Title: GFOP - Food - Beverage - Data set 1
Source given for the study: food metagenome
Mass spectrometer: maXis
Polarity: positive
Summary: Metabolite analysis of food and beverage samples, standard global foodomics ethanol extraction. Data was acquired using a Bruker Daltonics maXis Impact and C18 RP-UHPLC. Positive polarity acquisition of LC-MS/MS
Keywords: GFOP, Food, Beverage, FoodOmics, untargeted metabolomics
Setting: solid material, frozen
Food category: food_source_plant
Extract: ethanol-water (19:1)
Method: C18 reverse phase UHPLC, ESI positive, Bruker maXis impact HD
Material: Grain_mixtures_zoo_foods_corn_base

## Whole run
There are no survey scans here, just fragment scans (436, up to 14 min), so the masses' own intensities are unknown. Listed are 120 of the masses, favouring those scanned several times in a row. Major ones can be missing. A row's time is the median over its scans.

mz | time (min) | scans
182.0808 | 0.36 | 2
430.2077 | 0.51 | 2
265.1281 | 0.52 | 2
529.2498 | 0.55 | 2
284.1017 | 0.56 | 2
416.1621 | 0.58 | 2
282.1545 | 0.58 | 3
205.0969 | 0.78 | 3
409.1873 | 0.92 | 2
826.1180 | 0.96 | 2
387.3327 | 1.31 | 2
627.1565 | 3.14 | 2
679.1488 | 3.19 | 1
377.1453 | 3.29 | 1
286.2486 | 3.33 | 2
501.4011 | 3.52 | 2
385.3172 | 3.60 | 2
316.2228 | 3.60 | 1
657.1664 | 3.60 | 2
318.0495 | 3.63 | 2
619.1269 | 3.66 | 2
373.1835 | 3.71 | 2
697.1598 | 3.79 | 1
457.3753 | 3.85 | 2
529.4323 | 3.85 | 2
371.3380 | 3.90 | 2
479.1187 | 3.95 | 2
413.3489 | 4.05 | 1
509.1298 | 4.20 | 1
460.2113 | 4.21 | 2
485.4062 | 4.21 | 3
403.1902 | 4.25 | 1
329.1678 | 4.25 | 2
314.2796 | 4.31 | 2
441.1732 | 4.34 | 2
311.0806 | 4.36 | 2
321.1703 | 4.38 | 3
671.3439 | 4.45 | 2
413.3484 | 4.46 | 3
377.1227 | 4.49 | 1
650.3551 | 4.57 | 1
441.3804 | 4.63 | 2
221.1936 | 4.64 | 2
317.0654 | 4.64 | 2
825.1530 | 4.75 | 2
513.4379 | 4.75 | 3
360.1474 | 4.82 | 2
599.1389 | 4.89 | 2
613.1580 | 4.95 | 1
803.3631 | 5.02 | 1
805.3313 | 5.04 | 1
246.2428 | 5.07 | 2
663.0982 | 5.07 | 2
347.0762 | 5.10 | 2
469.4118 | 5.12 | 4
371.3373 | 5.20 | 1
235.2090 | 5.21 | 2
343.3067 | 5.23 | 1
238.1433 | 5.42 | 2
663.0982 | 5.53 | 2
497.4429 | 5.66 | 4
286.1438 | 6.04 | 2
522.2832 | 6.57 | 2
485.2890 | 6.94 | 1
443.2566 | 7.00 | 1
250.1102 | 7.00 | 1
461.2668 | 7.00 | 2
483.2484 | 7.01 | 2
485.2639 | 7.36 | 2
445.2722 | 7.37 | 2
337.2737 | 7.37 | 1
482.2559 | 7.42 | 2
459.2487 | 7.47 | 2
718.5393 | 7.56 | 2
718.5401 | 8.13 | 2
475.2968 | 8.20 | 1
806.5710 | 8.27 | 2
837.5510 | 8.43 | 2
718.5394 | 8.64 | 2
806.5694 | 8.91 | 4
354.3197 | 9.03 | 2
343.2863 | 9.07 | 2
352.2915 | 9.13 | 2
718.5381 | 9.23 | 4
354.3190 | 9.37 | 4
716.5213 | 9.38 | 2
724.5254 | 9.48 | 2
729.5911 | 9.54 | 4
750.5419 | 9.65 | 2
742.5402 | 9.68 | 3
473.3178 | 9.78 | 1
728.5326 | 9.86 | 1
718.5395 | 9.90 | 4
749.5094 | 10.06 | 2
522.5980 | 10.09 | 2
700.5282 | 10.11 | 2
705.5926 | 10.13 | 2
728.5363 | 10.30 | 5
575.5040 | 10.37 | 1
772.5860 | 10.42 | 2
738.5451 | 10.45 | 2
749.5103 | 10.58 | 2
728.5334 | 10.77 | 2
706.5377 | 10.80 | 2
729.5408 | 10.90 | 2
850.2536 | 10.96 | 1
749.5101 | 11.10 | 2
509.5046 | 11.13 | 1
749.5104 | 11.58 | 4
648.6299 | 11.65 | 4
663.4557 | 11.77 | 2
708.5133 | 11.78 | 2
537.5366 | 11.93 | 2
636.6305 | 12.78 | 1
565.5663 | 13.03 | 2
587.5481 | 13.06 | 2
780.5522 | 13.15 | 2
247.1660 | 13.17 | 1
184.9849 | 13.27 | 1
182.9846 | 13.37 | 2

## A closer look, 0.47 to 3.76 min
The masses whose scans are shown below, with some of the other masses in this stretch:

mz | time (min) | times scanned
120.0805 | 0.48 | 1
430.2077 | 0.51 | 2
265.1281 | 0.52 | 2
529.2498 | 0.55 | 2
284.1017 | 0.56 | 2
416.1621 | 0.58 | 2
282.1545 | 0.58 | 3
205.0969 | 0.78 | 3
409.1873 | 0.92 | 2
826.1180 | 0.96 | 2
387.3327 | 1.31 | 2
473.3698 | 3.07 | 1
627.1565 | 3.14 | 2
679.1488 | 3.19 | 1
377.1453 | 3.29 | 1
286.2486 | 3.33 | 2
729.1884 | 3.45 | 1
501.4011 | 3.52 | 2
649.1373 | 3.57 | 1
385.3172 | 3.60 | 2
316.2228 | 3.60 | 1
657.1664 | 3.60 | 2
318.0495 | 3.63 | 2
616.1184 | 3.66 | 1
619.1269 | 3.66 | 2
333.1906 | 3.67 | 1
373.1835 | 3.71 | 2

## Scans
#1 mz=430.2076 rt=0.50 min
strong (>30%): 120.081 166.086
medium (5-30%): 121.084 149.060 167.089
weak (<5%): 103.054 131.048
Fragments with one fitting formula: 120.081 C8H10N+.

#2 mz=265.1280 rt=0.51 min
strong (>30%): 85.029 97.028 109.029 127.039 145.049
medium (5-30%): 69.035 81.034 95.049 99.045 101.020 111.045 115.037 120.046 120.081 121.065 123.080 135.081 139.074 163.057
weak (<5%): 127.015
Fragments with one fitting formula: 120.081 C8H10N+, 99.045 C5H7O2+, 85.029 C4H5O2+.

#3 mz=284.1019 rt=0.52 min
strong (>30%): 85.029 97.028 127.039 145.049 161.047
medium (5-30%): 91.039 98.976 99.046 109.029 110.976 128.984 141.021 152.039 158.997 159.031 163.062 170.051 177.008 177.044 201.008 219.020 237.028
Fragments with one fitting formula: 127.039 C6H7O3+, 91.039 C3H7O3+, 85.029 C4H5O2+.

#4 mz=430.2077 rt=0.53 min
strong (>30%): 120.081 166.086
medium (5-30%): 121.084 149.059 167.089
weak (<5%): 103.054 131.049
Fragments with one fitting formula: 120.081 C8H10N+.

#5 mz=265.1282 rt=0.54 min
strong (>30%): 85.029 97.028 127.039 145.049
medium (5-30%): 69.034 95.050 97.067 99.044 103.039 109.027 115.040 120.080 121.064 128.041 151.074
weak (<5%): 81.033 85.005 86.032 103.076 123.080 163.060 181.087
Fragments with one fitting formula: 120.080 C8H10N+, 103.039 C4H7O3+, 99.044 C5H7O2+, 85.029 C4H5O2+, 69.034 C4H5O+.

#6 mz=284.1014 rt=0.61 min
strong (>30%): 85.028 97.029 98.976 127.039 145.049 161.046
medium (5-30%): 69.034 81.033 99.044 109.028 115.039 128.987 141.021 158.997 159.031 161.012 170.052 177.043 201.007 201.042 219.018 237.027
Fragments with one fitting formula: 127.039 C6H7O3+, 115.039 C5H7O3+, 99.044 C5H7O2+, 97.029 C5H5O2+, 85.028 C4H5O2+.

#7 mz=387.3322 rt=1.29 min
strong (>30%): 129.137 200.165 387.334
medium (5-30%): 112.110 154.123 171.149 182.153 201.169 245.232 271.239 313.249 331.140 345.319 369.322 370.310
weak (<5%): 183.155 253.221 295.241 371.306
Neutral losses: H2O to 369.322. Fragments with one fitting formula: 171.149 C9H19N2O+, 154.123 C9H16NO+.

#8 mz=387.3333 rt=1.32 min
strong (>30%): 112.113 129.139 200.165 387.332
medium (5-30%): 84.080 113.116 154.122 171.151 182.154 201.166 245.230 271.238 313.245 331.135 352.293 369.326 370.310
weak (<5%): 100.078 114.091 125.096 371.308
Formula candidates: C20H43N4O3+ 0.96. Top candidate: [M+H]+ of C20H42N4O3. Assuming C20H43N4O3+: fragment formulas: 352.293 C20H38N3O2+, 271.238 C15H31N2O2+, 200.165 C11H22NO2+, 182.154 C11H20NO+, 154.122 C9H16NO+, 129.139 C7H17N2+, 125.096 C8H13O+, 114.091 C6H12NO+, 112.113 C7H14N+, 84.080 C5H10N+.

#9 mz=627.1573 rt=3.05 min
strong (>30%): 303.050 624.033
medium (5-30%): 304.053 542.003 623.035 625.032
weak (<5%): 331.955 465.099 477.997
Composition C27H31O17+; not identified further. Some main peaks are unassigned, so the spectrum may be mixed.

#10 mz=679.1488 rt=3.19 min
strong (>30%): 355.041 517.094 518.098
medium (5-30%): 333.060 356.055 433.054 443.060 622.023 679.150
Likely formula C28H32O18 ([M+Na]+, ion C28H32NaO18+).
Peaks: 679.150 = precursor | 517.094 = C22H22NaO13+ | 443.060 = C21H15O11+ | 355.041 = C16H12NaO8+ | 333.060 = C16H13O8+

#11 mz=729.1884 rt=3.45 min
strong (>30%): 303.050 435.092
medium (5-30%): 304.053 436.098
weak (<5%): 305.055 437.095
Tentatively O=c1c(OC2OCC(O)C(O)C2O)c(-c2ccc(O)c(O)c2)oc2cc(OC3OC(CO)C(O)C(O)C3OC3OCC(O)C(O)C3O)cc(O)c12 or a related isomer (C31H36O20, [M+H]+). Likely class: Flavonoids.
Chance of each structure for C31H36O20 [M+H]+: O=c1c(OC2OCC(O)C(O)C2O)c(-c2ccc(O)c(O)c2)oc2cc(OC3OC(CO)C(O)C(O)C3OC3OCC(O)C(O)C3O)cc(O)c12 (31%) | O=c1c(OC2OCC(O)C(O)C2O)c(-c2ccc(O)c(O)c2)oc2cc(OC3OC(CO)C(OC4OCC(O)C(O)C4O)C(O)C3O)cc(O)c12 (7%) | other (62%)
Peaks: 435.092 = C20H19O11+ | 303.050 = C15H11O7+

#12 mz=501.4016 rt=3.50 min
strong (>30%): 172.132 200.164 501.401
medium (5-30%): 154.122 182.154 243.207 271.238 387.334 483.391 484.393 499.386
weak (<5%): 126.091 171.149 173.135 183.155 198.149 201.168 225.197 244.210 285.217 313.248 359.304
Best ion formula, uncertain: C26H53N4O5+.
Peaks: 501.401 = precursor | 483.391 = C26H51N4O4+ loss of H2O | 359.304 = C23H39N2O+ | 313.248 = C17H33N2O3+ | 285.217 = C15H29N2O3+ | 271.238 = C15H31N2O2+ | 243.207 = C13H27N2O2+ | 225.197 = C13H25N2O+ | 200.164 = C11H22NO2+ | 198.149 = C11H20NO2+ | 182.154 = C11H20NO+ | 172.132 = C9H18NO2+ | 171.149 = C9H19N2O+ | 154.122 = C9H16NO+ | 126.091 = C7H12NO+

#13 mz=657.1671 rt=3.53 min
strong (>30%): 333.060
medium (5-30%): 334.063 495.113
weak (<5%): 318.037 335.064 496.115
Tentatively COc1c(OC2OC(CO)C(O)C(O)C2O)cc2oc(-c3ccc(O)c(O)c3)c(OC3OC(CO)C(O)C(O)C3O)c(=O)c2c1O or a related isomer (C28H32O18, [M+H]+). Likely class: Flavonoids.
Peaks: 495.113 = C22H23O13+ | 333.060 = C16H13O8+

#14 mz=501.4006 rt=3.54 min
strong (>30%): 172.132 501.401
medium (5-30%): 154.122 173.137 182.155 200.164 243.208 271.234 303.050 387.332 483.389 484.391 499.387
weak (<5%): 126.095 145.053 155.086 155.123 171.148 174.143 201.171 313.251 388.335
Best ion formula, uncertain: C26H53N4O5+.
Peaks: 501.401 = precursor | 483.389 = C26H51N4O4+ loss of H2O | 387.332 = C20H43N4O3+ | 201.171 = C9H21N4O+ | 200.164 = C11H22NO2+ | 172.132 = C9H18NO2+ | 155.086 = C12H11+ | 154.122 = C9H16NO+

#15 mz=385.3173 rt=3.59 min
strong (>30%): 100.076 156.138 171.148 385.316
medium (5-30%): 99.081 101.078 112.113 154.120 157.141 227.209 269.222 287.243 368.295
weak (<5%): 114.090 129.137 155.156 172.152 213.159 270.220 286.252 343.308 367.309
Likely formula C20H40N4O3 ([M+H]+, ion C20H41N4O3+).
Peaks: 385.316 = precursor | 287.243 = C14H31N4O2+ loss of C6H10O | 269.222 = C15H29N2O2+ | 213.159 = C11H21N2O2+ | 171.148 = C9H19N2O+ | 156.138 = C9H18NO+ | 112.113 = C7H14N+ | 100.076 = C5H10NO+ | 99.081 = C6H11O+

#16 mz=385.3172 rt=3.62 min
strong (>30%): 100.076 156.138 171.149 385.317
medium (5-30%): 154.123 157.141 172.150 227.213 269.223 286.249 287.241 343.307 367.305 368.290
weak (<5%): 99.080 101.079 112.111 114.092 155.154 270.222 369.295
Likely formula C20H40N4O3 ([M+H]+, ion C20H41N4O3+).
Peaks: 385.317 = precursor | 368.290 = C20H38N3O3+ loss of NH3 | 367.305 = C20H39N4O2+ loss of H2O | 343.307 = C18H39N4O2+ loss of C2H2O | 286.249 = C15H32N3O2+ loss of C5H9NO | 270.222 = C19H28N+ | 269.223 = C15H29N2O2+ | 171.149 = C9H19N2O+ | 156.138 = C9H18NO+ | 155.154 = C9H19N2+ | 154.123 = C9H16NO+ | 114.092 = C6H12NO+ | 100.076 = C5H10NO+

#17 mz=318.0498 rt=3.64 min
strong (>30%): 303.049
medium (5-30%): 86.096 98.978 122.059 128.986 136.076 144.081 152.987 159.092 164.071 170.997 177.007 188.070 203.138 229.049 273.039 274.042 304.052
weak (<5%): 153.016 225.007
Fragments with one fitting formula: 136.076 C8H10NO+, 86.096 C5H12N+.

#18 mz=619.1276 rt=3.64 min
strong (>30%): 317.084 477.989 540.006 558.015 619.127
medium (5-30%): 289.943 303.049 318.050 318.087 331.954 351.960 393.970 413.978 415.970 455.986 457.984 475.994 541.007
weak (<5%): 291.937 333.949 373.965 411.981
Likely inorganic or metal-containing ion.

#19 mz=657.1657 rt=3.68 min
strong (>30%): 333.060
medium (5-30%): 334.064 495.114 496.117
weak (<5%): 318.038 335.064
Tentatively COc1c(OC2OC(CO)C(O)C(O)C2O)cc2oc(-c3ccc(O)c(O)c3)c(OC3OC(CO)C(O)C(O)C3O)c(=O)c2c1O or a related isomer (C28H32O18, [M+H]+). Likely class: Flavonoids.
Peaks: 495.114 = C22H23O13+ | 333.060 = C16H13O8+

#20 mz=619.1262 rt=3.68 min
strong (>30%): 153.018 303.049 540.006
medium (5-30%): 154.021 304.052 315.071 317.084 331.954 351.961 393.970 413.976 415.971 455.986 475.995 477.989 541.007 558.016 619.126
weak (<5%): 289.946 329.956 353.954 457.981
Likely inorganic or metal-containing ion. A better scan would help confirm this.

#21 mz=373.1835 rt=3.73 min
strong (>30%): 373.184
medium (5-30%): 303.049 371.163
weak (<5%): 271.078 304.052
Best ion formula, uncertain: C16H30NaO8+. This ion alone may not settle the call.

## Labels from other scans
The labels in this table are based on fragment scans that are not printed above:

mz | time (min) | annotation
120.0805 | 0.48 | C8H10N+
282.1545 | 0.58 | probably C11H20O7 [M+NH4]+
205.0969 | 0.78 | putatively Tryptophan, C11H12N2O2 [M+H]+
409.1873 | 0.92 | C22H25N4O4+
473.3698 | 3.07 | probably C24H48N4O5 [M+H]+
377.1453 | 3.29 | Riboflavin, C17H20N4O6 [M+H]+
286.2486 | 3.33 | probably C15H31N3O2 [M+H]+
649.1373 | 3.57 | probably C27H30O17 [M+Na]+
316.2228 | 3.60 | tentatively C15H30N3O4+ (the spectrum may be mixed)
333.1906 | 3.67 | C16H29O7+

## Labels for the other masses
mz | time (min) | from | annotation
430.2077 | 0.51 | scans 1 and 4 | unknown
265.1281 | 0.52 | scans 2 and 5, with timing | probably [M+H]+ of the molecule that gives 282.1545 (C11H20O7)
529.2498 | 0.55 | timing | probably [2M+H]+ of the molecule that gives 282.1545 (C11H20O7)
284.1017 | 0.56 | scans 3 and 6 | unknown
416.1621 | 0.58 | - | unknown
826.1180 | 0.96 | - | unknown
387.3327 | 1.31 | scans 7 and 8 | unknown
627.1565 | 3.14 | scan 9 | probably C27H31O17+ (the spectrum may be mixed)
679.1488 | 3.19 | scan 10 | probably C28H32O18 [M+Na]+
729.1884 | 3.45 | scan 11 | tentatively O=c1c(OC2OCC(O)C(O)C2O)c(-c2ccc(O)c(O)c2)oc2cc(OC3OC(CO)C(O)C(O)C3OC3OCC(O)C(O)C3O)cc(O)c12 or an isomer, C31H36O20 [M+H]+
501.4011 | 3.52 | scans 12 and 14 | tentatively C26H53N4O5+
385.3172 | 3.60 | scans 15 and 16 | probably C20H40N4O3 [M+H]+
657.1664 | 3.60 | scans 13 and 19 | tentatively COc1c(OC2OC(CO)C(O)C(O)C2O)cc2oc(-c3ccc(O)c(O)c3)c(OC3OC(CO)C(O)C(O)C3O)c(=O)c2c1O or an isomer, C28H32O18 [M+H]+
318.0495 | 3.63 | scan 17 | unknown
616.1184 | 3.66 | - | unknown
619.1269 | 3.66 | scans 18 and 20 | probably an inorganic or metal-containing ion
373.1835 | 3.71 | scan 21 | tentatively C16H30NaO8+

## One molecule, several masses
- At 0.58 min, 3 masses probably come from one molecule, C11H20O7: 282.1545 [M+NH4]+, 265.1281 [M+H]+ and 529.2498 [2M+H]+.